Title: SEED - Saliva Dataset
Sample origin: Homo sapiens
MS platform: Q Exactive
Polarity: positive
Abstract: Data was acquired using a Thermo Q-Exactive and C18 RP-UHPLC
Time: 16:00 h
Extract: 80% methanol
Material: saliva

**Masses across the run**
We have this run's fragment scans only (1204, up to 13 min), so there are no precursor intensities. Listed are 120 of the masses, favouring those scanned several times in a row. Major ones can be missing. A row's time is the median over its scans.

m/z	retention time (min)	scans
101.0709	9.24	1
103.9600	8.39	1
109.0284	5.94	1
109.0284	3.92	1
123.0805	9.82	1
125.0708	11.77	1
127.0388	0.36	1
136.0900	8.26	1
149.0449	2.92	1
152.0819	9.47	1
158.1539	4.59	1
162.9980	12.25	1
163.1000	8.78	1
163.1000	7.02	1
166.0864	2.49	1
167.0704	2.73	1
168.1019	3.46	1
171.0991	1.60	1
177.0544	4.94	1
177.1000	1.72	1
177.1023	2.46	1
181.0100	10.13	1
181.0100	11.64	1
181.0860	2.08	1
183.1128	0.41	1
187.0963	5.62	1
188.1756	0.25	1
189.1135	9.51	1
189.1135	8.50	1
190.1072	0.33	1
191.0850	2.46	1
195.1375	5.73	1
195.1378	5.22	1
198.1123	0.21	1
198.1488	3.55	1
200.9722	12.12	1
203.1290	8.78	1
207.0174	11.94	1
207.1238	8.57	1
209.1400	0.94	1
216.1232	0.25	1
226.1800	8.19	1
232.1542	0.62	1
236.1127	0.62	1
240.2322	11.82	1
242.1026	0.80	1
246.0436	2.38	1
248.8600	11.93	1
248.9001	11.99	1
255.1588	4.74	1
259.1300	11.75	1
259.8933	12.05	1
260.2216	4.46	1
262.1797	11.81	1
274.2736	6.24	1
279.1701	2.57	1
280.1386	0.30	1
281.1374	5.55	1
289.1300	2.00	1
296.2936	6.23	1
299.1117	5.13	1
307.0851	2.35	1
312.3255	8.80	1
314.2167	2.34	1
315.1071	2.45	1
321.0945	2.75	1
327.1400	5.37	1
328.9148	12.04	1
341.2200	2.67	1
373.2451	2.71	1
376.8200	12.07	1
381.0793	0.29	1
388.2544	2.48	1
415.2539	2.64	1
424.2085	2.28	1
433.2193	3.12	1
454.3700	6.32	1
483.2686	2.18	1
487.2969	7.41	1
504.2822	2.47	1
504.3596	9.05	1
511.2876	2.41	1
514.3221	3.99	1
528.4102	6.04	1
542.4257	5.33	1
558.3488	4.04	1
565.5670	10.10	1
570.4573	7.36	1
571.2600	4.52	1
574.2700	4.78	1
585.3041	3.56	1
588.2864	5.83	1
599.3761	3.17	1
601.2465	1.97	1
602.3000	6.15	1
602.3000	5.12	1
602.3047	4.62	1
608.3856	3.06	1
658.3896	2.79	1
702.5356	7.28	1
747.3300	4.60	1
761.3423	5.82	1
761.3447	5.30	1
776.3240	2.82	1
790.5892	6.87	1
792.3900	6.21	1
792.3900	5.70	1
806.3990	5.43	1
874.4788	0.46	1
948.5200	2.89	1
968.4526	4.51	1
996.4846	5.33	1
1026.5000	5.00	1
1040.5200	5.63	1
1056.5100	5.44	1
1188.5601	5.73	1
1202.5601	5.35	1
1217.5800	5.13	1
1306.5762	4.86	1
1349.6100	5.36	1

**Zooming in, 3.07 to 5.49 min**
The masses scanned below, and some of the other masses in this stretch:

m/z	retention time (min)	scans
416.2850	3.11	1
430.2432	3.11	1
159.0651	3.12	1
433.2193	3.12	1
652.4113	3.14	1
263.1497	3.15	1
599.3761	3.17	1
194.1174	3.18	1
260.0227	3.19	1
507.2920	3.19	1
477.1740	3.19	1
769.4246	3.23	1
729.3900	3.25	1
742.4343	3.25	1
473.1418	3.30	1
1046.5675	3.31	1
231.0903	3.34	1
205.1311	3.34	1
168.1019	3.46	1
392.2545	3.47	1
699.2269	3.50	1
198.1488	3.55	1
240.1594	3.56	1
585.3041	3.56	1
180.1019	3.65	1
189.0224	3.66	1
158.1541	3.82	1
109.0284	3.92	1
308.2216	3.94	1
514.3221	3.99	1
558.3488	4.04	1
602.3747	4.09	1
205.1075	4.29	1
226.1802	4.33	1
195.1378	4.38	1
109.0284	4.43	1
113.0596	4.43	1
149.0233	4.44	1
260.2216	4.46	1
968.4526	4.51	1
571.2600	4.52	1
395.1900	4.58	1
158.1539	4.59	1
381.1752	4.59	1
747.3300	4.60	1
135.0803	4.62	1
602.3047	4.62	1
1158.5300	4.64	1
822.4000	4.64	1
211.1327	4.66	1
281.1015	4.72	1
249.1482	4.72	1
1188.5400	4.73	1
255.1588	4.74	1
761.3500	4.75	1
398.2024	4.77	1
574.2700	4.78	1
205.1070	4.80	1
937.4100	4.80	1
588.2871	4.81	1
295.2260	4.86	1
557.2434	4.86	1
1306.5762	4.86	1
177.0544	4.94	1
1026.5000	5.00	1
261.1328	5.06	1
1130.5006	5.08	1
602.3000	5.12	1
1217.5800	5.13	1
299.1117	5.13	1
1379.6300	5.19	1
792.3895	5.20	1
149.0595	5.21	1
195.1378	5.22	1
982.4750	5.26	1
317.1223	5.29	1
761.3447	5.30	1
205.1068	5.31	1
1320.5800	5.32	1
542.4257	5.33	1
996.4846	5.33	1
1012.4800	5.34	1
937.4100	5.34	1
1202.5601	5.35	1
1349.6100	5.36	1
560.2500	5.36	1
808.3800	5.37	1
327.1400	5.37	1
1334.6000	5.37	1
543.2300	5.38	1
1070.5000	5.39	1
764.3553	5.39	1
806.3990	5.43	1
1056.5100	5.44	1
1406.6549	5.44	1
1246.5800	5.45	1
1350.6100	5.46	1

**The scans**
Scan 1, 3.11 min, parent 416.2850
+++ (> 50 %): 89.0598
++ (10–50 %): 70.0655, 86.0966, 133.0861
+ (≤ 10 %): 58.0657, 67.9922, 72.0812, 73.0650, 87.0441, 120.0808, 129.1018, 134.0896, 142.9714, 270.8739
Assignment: Ion formula C18H42NO9+; adduct and structure open. This scan alone may not settle the call.
Assigned peaks: 133.0861: C6H13O3+; 89.0598: C4H9O2+; 87.0441: C4H7O2+; 73.0650: C4H9O+

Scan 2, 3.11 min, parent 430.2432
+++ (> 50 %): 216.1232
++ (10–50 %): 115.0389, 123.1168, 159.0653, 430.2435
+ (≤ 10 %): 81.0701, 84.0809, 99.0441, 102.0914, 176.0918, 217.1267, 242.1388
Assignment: Likely COC(=O)CCC(=O)OCCN1C(C)(C)CC(OC(=O)CCC(=O)OC)CC1(C)C (C21H35NO8, [M+H]+). Class: Carboxylic acids and derivatives.
Assigned peaks: 430.2435: C21H36NO8+ (precursor); 242.1388: C12H20NO4+; 216.1232: C10H18NO4+; 176.0918: C7H14NO4+; 159.0653: C7H11O4+; 123.1168: C9H15+; 115.0389: C5H7O3+; 102.0914: C5H12NO+; 99.0441: C5H7O2+; 84.0809: C5H10N+ tetrahydropyridinium (piperidine type); 81.0701: C6H9+
Candidates for C21H35NO8 [M+H]+, with the chance of each: 0.78 COC(=O)CCC(=O)OCCN1C(C)(C)CC(OC(=O)CCC(=O)OC)CC1(C)C; 0.22 something else

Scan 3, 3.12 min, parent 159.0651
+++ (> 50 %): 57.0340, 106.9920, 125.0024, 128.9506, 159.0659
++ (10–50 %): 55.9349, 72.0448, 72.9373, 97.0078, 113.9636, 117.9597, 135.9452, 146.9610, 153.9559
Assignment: Best ion formula, uncertain: C7H11O4+. This scan alone may not settle the call. Some main peaks are unassigned, so the spectrum may be mixed.

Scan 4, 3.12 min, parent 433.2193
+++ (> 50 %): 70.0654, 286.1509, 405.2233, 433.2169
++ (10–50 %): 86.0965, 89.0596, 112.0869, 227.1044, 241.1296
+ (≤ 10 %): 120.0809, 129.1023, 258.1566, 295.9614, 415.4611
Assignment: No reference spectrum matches. Formula candidates: C20H29N6O5+ 0.13. Small ions: 129.1023 C6H13N2O+, 120.0809 C8H10N+, 112.0869 C5H10N3+, 89.0596 C4H9O2+, 86.0965 C5H12N+, 70.0654 C4H8N+.

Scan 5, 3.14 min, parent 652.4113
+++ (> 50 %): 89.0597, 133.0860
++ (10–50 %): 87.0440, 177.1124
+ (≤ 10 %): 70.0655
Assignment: Likely HO-PEG14-OH, OCCOCCOCCOCCOCCOCCOCCOCCOCCOCCOCCOCCOCCOCCO (C28H58O15, [M+NH4]+). Class: Organooxygen compounds.
Assigned peaks: 177.1124: C8H17O4+; 133.0860: C6H13O3+; 89.0597: C4H9O2+; 87.0440: C4H7O2+
Candidates for C28H58O15 [M+NH4]+, with the chance of each: 0.86 HO-PEG14-OH, OCCOCCOCCOCCOCCOCCOCCOCCOCCOCCOCCOCCOCCOCCO; 0.14 something else

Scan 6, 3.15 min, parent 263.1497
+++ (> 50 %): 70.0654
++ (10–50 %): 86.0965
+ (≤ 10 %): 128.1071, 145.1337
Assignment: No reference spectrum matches. Formula candidates: C13H19N4O2+ 0.67. Under C13H19N4O2+: fragment formulas: 128.1071 C7H14NO+, 86.0965 C5H12N+, 70.0654 C4H8N+.

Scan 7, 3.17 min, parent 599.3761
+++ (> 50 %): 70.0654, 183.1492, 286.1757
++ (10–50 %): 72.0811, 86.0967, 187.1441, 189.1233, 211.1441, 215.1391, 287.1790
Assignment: Likely formula C28H50N6O8 ([M+H]+, ion C28H51N6O8+). Class: Polypeptides.
Assigned peaks: 286.1757: C13H24N3O4+; 215.1391: C10H19N2O3+; 211.1441: C11H19N2O2+; 189.1233: C8H17N2O3+; 187.1441: C9H19N2O2+; 183.1492: C10H19N2O+; 86.0967: C5H12N+; 72.0811: C4H10N+; 70.0654: C4H8N+

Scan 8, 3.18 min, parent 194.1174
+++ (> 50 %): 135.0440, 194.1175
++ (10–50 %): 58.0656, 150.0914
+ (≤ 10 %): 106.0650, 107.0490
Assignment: [M]+ of C11H16NO2; best candidate, uncertain: (4-carboxyphenyl)methyl-trimethylazanium, C[N+](C)(C)Cc1ccc(C(=O)O)cc1.
Assigned peaks: 194.1175: C11H16NO2+ (precursor); 150.0914: C9H12NO+; 135.0440: C8H7O2+; 107.0490: C7H7O+; 106.0650: C7H8N+; 58.0656: C3H8N+
Candidates for C11H16NO2 [M]+, with the chance of each: 0.55 (4-carboxyphenyl)methyl-trimethylazanium, C[N+](C)(C)Cc1ccc(C(=O)O)cc1; 0.06 (3-carboxyphenyl)methyl-trimethylazanium, C[N+](C)(C)Cc1cccc(C(=O)O)c1; 0.39 something else

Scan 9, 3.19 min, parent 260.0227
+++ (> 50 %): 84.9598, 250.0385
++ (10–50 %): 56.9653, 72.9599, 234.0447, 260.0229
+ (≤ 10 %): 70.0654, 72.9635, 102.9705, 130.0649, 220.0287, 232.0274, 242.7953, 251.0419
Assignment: Reads as calcium adduct ion (CaC11H10NO4+).

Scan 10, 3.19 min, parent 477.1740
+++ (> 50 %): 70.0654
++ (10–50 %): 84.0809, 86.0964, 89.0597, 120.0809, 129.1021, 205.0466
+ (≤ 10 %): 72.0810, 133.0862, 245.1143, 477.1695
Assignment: Best ion formula, uncertain: C23H24F3N4O4+.
Assigned peaks: 477.1695: C23H24F3N4O4+ (precursor); 129.1021: C6H13N2O+; 120.0809: C8H10N+; 86.0964: C5H12N+; 84.0809: C5H10N+; 72.0810: C4H10N+; 70.0654: C4H8N+

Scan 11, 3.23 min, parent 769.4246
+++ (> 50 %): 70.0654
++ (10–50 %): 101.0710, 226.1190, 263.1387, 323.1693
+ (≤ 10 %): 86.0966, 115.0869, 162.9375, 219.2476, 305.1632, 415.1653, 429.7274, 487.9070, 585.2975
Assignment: Likely formula C38H56N8O9 ([M+H]+, ion C38H57N8O9+). Class: Carboxylic acids and derivatives.
Assigned peaks: 323.1693: C14H27O8+; 263.1387: C14H19N2O3+; 226.1190: C10H16N3O3+; 115.0869: C5H11N2O+; 101.0710: C4H9N2O+; 86.0966: C5H12N+; 70.0654: C4H8N+

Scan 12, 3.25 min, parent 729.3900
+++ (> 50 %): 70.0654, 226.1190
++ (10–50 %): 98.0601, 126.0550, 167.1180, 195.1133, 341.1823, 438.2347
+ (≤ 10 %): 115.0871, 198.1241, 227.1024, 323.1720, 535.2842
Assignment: Likely formula C35H52N8O9 ([M+H]+, ion C35H53N8O9+). Class: Polypeptides.
Assigned peaks: 535.2842: C20H39N8O9+; 438.2347: C20H32N5O6+; 227.1024: C10H15N2O4+; 226.1190: C10H16N3O3+; 198.1241: C9H16N3O2+; 195.1133: C10H15N2O2+; 167.1180: C9H15N2O+; 126.0550: C6H8NO2+; 115.0871: C5H11N2O+; 98.0601: C5H8NO+; 70.0654: C4H8N+
Candidates for C35H52N8O9 [M+H]+, with the chance of each: 0.15 NC(=O)CCC(NC(=O)C1CCCN1C(=O)C1CCCN1C(=O)C1CCCN1C(=O)C1CCCN1C(=O)C1CCCN1)C(=O)N1CCCC1C(=O)O (in silico); 0.85 something else

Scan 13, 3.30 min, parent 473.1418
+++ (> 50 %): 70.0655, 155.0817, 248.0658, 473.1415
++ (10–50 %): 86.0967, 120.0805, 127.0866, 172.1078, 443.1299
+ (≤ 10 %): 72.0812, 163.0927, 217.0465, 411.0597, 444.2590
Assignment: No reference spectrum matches. No formula scored well. Small ions: 172.1078 C7H14N3O2+, 155.0817 C7H11N2O2+, 127.0866 C6H11N2O+, 120.0805 C8H10N+, 86.0967 C5H12N+, 72.0812 C4H10N+, 70.0655 C4H8N+.

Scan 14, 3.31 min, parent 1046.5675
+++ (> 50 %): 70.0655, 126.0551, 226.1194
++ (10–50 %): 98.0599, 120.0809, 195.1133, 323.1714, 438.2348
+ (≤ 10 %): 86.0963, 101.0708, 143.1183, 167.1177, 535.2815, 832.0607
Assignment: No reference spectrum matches. No formula scored well. Small ions: 167.1177 C9H15N2O+, 143.1183 C7H15N2O+, 126.0551 C6H8NO2+, 120.0809 C8H10N+, 101.0708 C4H9N2O+, 98.0599 C5H8NO+, 86.0963 C5H12N+, 70.0655 C4H8N+.

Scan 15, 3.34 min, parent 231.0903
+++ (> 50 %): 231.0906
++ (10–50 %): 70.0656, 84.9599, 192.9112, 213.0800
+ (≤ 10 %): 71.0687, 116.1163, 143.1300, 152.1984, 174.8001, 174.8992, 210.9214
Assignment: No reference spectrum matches. No formula scored well. Mass differences fit H2O to 213.0800. Small ions: 70.0656 C4H8N+.

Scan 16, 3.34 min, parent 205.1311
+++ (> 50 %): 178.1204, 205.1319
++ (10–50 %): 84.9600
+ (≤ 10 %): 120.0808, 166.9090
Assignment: Ion formula C10H18N2NaO+; adduct and structure open. This scan alone may not settle the call.
Assigned peaks: 205.1319: C10H18N2NaO+ (precursor); 178.1204: C9H17NNaO+; 120.0808: C8H10N+

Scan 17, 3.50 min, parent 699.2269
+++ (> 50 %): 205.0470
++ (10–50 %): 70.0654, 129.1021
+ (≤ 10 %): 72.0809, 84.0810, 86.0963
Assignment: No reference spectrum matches. Formula candidates: C34H36N4NaO11+ 0.09. Small ions: 129.1021 C6H13N2O+, 86.0963 C5H12N+, 84.0810 C5H10N+, 72.0809 C4H10N+, 70.0654 C4H8N+.

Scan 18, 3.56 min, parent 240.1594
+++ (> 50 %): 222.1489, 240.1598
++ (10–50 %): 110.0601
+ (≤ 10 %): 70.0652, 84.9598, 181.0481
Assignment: Likely formula C13H21NO3 ([M+H]+, ion C13H22NO3+).
Assigned peaks: 240.1598: C13H22NO3+ (precursor); 222.1489: C13H20NO2+; 110.0601: C6H8NO+; 70.0652: C4H8N+

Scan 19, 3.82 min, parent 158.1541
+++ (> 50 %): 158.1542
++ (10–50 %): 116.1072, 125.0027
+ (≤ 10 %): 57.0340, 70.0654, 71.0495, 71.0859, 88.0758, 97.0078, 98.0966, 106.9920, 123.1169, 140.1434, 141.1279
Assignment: Ion formula C9H20NO+; adduct and structure open.
Assigned peaks: 158.1542: C9H20NO+ (precursor); 141.1279: C9H17O+; 140.1434: C9H18N+; 123.1169: C9H15+; 116.1072: C6H14NO+; 98.0966: C6H12N+; 88.0758: C4H10NO+; 71.0859: C5H11+; 71.0495: C4H7O+; 70.0654: C4H8N+; 57.0340: C3H5O+

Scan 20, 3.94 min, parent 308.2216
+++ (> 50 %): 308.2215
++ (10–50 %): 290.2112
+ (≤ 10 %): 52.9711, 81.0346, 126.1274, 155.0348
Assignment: Likely formula C18H29NO3 ([M+H]+, ion C18H30NO3+).
Assigned peaks: 308.2215: C18H30NO3+ (precursor); 290.2112: C18H28NO2+; 126.1274: C8H16N+
Candidates for C18H29NO3 [M+H]+, with the chance of each: 0.28 O=C(O)CC1(CN2CC3(CCCCC3)CC2=O)CCCCC1; 0.72 something else

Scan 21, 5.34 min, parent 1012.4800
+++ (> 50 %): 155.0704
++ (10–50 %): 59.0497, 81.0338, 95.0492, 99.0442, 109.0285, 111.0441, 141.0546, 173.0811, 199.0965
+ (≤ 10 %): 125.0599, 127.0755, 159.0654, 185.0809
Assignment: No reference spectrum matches. No formula scored well. Small ions: 173.0811 C8H13O4+, 159.0654 C7H11O4+, 155.0704 C8H11O3+, 141.0546 C7H9O3+, 127.0755 C7H11O2+, 111.0441 C6H7O2+, 109.0285 C6H5O2+, 99.0442 C5H7O2+, 95.0492 C6H7O+, 81.0338 C5H5O+, 59.0497 C3H7O+.

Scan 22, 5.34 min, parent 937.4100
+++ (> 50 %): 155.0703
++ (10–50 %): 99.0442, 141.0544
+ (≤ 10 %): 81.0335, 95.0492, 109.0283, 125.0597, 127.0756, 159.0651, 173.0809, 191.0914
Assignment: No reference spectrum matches. No formula scored well. Small ions: 155.0703 C8H11O3+, 141.0544 C7H9O3+, 125.0597 C7H9O2+, 109.0283 C6H5O2+, 99.0442 C5H7O2+, 95.0492 C6H7O+, 81.0335 C5H5O+.

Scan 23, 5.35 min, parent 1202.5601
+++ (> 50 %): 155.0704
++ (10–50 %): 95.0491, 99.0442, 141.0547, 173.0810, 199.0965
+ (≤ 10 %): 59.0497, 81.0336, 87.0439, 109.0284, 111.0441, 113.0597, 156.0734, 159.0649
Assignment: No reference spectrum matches. No formula scored well. Small ions: 173.0810 C8H13O4+, 155.0704 C8H11O3+, 141.0547 C7H9O3+, 113.0597 C6H9O2+, 111.0441 C6H7O2+, 109.0284 C6H5O2+, 99.0442 C5H7O2+, 95.0491 C6H7O+, 87.0439 C4H7O2+, 81.0336 C5H5O+, 59.0497 C3H7O+.

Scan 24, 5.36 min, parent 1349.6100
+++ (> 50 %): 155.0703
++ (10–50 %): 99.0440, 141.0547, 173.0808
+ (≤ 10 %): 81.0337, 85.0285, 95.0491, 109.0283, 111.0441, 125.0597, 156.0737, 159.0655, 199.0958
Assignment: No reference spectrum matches. No formula scored well. Small ions: 159.0655 C7H11O4+, 155.0703 C8H11O3+, 141.0547 C7H9O3+, 125.0597 C7H9O2+, 111.0441 C6H7O2+, 109.0283 C6H5O2+, 99.0440 C5H7O2+, 95.0491 C6H7O+, 85.0285 C4H5O2+, 81.0337 C5H5O+.

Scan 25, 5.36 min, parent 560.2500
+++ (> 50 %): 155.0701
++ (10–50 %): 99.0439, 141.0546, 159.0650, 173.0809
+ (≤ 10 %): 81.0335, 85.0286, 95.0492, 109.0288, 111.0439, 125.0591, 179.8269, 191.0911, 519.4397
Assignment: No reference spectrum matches. Formula candidates: C29H38NO10+ 0.18. Small ions: 173.0809 C8H13O4+, 155.0701 C8H11O3+, 141.0546 C7H9O3+, 111.0439 C6H7O2+, 109.0288 C6H5O2+, 99.0439 C5H7O2+, 95.0492 C6H7O+, 85.0286 C4H5O2+, 81.0335 C5H5O+.

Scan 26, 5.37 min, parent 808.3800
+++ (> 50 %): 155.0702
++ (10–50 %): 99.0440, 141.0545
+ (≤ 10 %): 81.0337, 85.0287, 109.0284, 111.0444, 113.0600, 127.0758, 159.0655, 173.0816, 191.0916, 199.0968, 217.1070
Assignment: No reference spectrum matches. No formula scored well. Small ions: 159.0655 C7H11O4+, 155.0702 C8H11O3+, 141.0545 C7H9O3+, 127.0758 C7H11O2+, 113.0600 C6H9O2+, 111.0444 C6H7O2+, 109.0284 C6H5O2+, 99.0440 C5H7O2+, 85.0287 C4H5O2+, 81.0337 C5H5O+.

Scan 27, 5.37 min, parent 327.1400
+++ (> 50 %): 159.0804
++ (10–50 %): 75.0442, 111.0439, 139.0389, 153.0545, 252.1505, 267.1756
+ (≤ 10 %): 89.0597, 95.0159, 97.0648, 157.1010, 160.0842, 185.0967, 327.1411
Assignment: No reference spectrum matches. No formula scored well. Small ions: 157.1010 C12H13+, 111.0439 C6H7O2+, 75.0442 C3H7O2+.

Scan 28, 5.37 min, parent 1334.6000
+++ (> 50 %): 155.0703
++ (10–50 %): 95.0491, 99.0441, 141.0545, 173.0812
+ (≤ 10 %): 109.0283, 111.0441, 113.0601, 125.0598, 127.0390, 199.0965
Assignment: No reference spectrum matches. No formula scored well. Small ions: 173.0812 C8H13O4+, 155.0703 C8H11O3+, 141.0545 C7H9O3+, 127.0390 C6H7O3+, 125.0598 C7H9O2+, 113.0601 C6H9O2+, 111.0441 C6H7O2+, 109.0283 C6H5O2+, 99.0441 C5H7O2+, 95.0491 C6H7O+.

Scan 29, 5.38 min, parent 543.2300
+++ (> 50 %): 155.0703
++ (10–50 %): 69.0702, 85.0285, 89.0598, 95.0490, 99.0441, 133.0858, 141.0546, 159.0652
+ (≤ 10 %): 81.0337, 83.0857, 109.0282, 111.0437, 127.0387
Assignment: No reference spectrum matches. No formula scored well. Small ions: 159.0652 C7H11O4+, 155.0703 C8H11O3+, 141.0546 C7H9O3+, 133.0858 C6H13O3+, 127.0387 C6H7O3+, 109.0282 C6H5O2+, 99.0441 C5H7O2+, 95.0490 C6H7O+, 89.0598 C4H9O2+, 85.0285 C4H5O2+, 83.0857 C6H11+, 81.0337 C5H5O+, 69.0702 C5H9+.

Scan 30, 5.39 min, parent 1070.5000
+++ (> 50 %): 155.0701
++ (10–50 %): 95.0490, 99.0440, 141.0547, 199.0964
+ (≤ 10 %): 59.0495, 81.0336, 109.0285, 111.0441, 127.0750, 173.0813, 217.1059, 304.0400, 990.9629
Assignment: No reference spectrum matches. No formula scored well. Small ions: 155.0701 C8H11O3+, 141.0547 C7H9O3+, 111.0441 C6H7O2+, 109.0285 C6H5O2+, 99.0440 C5H7O2+, 95.0490 C6H7O+, 81.0336 C5H5O+, 59.0495 C3H7O+.

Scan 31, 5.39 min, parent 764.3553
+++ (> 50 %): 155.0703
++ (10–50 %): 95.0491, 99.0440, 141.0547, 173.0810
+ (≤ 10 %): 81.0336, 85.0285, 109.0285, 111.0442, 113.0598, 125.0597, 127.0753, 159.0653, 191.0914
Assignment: Likely formula C31H54O20 ([M+NH4]+, ion C31H58NO20+).
Assigned peaks: 191.0914: C8H15O5+; 173.0810: C8H13O4+; 159.0653: C7H11O4+; 155.0703: C8H11O3+; 141.0547: C7H9O3+; 127.0753: C7H11O2+; 125.0597: C7H9O2+; 113.0598: C6H9O2+; 111.0442: C6H7O2+; 109.0285: C6H5O2+; 99.0440: C5H7O2+; 95.0491: C6H7O+; 85.0285: C4H5O2+; 81.0336: C5H5O+

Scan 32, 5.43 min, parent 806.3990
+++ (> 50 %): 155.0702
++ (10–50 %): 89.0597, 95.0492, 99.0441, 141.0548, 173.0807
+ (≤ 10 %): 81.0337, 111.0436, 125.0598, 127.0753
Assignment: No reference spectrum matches. No formula scored well. Small ions: 155.0702 C8H11O3+, 141.0548 C7H9O3+, 125.0598 C7H9O2+, 99.0441 C5H7O2+, 95.0492 C6H7O+, 89.0597 C4H9O2+, 81.0337 C5H5O+.

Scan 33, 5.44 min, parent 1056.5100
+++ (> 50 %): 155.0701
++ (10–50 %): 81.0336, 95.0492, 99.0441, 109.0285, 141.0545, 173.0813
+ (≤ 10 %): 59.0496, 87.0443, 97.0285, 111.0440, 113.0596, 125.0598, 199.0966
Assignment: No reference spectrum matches. No formula scored well. Small ions: 155.0701 C8H11O3+, 141.0545 C7H9O3+, 125.0598 C7H9O2+, 113.0596 C6H9O2+, 111.0440 C6H7O2+, 109.0285 C6H5O2+, 99.0441 C5H7O2+, 97.0285 C5H5O2+, 95.0492 C6H7O+, 87.0443 C4H7O2+, 81.0336 C5H5O+, 59.0496 C3H7O+.

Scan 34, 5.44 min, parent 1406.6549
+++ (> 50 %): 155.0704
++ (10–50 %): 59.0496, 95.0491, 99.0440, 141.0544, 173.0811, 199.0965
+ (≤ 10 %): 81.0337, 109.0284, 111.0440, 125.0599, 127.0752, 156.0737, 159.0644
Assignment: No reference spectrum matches. No formula scored well. Small ions: 173.0811 C8H13O4+, 155.0704 C8H11O3+, 141.0544 C7H9O3+, 125.0599 C7H9O2+, 111.0440 C6H7O2+, 109.0284 C6H5O2+, 99.0440 C5H7O2+, 95.0491 C6H7O+, 81.0337 C5H5O+, 59.0496 C3H7O+.

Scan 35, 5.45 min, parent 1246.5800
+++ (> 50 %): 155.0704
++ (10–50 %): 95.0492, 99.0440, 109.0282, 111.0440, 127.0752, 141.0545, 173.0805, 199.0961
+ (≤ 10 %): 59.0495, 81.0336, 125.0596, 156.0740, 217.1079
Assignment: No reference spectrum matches. No formula scored well. Small ions: 155.0704 C8H11O3+, 141.0545 C7H9O3+, 127.0752 C7H11O2+, 125.0596 C7H9O2+, 111.0440 C6H7O2+, 109.0282 C6H5O2+, 99.0440 C5H7O2+, 95.0492 C6H7O+, 81.0336 C5H5O+.

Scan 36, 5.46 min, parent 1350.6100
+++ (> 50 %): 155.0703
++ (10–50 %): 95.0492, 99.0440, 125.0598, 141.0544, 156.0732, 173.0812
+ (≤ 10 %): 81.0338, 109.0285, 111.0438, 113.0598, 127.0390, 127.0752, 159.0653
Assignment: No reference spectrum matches. No formula scored well. Small ions: 173.0812 C8H13O4+, 155.0703 C8H11O3+, 141.0544 C7H9O3+, 125.0598 C7H9O2+, 113.0598 C6H9O2+, 111.0438 C6H7O2+, 109.0285 C6H5O2+, 99.0440 C5H7O2+, 95.0492 C6H7O+, 81.0338 C5H5O+.

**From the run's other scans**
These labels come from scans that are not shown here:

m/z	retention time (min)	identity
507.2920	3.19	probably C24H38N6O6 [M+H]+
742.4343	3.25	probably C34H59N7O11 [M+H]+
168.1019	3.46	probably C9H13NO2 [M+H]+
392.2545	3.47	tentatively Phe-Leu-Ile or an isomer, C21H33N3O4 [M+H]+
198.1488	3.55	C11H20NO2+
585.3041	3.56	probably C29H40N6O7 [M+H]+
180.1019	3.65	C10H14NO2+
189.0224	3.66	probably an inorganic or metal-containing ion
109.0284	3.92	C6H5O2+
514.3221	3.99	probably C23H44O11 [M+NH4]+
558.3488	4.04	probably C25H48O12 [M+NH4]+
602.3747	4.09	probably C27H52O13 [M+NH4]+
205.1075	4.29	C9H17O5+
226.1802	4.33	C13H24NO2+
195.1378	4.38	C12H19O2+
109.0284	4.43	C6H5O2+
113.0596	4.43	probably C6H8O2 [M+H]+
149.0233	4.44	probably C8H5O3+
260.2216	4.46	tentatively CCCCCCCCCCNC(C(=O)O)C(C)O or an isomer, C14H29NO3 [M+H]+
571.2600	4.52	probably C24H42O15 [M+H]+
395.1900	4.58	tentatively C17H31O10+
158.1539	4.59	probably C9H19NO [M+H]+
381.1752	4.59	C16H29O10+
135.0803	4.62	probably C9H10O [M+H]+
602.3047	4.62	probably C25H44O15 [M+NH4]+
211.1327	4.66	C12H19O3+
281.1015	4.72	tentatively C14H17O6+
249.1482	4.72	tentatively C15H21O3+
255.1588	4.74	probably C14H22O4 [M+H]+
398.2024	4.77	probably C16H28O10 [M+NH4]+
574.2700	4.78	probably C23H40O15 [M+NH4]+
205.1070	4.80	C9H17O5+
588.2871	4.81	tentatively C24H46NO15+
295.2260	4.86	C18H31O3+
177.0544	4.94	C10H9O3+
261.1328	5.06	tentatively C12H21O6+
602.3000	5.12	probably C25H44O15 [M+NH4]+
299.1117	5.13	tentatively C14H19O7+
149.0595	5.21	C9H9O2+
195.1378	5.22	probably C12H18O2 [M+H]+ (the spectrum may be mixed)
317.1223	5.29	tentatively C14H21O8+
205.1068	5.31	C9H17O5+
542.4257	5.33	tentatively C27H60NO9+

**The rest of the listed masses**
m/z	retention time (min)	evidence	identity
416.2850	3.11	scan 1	probably C18H42NO9+
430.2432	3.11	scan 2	likely COC(=O)CCC(=O)OCCN1C(C)(C)CC(OC(=O)CCC(=O)OC)CC1(C)C, C21H35NO8 [M+H]+, usually a lab contaminant
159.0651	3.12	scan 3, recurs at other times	tentatively C7H11O4+ (the spectrum may be mixed) (perhaps background, or a peak's tail)
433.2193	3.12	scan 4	unknown
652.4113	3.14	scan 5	likely HO-PEG14-OH, C28H58O15 [M+NH4]+, usually a lab contaminant
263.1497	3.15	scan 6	unknown
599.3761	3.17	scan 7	probably C28H50N6O8 [M+H]+
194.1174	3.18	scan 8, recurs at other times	tentatively (4-carboxyphenyl)methyl-trimethylazanium, C11H16NO2 [M]+, usually a lab contaminant (perhaps background, or a peak's tail)
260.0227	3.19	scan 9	probably a calcium adduct ion
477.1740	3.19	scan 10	tentatively C23H24F3N4O4+
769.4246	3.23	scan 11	probably C38H56N8O9 [M+H]+
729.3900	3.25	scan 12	probably C35H52N8O9 [M+H]+
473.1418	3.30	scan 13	unknown
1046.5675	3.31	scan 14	unknown
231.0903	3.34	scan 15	unknown
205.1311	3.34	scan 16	probably C10H18N2NaO+
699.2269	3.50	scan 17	unknown
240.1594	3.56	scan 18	probably C13H21NO3 [M+H]+
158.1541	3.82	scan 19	C9H20NO+
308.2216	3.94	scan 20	probably C18H29NO3 [M+H]+
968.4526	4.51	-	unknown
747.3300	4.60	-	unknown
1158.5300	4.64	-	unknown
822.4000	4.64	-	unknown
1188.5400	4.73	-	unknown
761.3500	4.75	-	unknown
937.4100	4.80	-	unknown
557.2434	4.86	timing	probably [M+H]+ of the molecule that gives 574.2700 (C23H40O15)
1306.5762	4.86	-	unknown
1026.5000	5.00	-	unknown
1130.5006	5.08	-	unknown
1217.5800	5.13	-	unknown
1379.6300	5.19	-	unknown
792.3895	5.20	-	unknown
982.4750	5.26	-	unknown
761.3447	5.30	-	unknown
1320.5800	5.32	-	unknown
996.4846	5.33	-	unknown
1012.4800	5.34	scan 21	unknown
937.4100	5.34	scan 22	unknown
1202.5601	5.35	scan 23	unknown
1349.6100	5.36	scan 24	unknown
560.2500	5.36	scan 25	unknown
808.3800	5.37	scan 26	unknown
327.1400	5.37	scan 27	unknown
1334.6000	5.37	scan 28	unknown
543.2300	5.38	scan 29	unknown
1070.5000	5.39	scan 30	unknown
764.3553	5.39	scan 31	probably C31H54O20 [M+NH4]+
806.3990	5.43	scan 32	unknown
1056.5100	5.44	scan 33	unknown
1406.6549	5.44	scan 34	unknown
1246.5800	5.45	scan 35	unknown
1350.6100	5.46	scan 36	unknown

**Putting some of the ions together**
- At 4.78 min, 2 masses probably come from one molecule, C23H40O15: 574.2700 [M+NH4]+ and 557.2434 [M+H]+.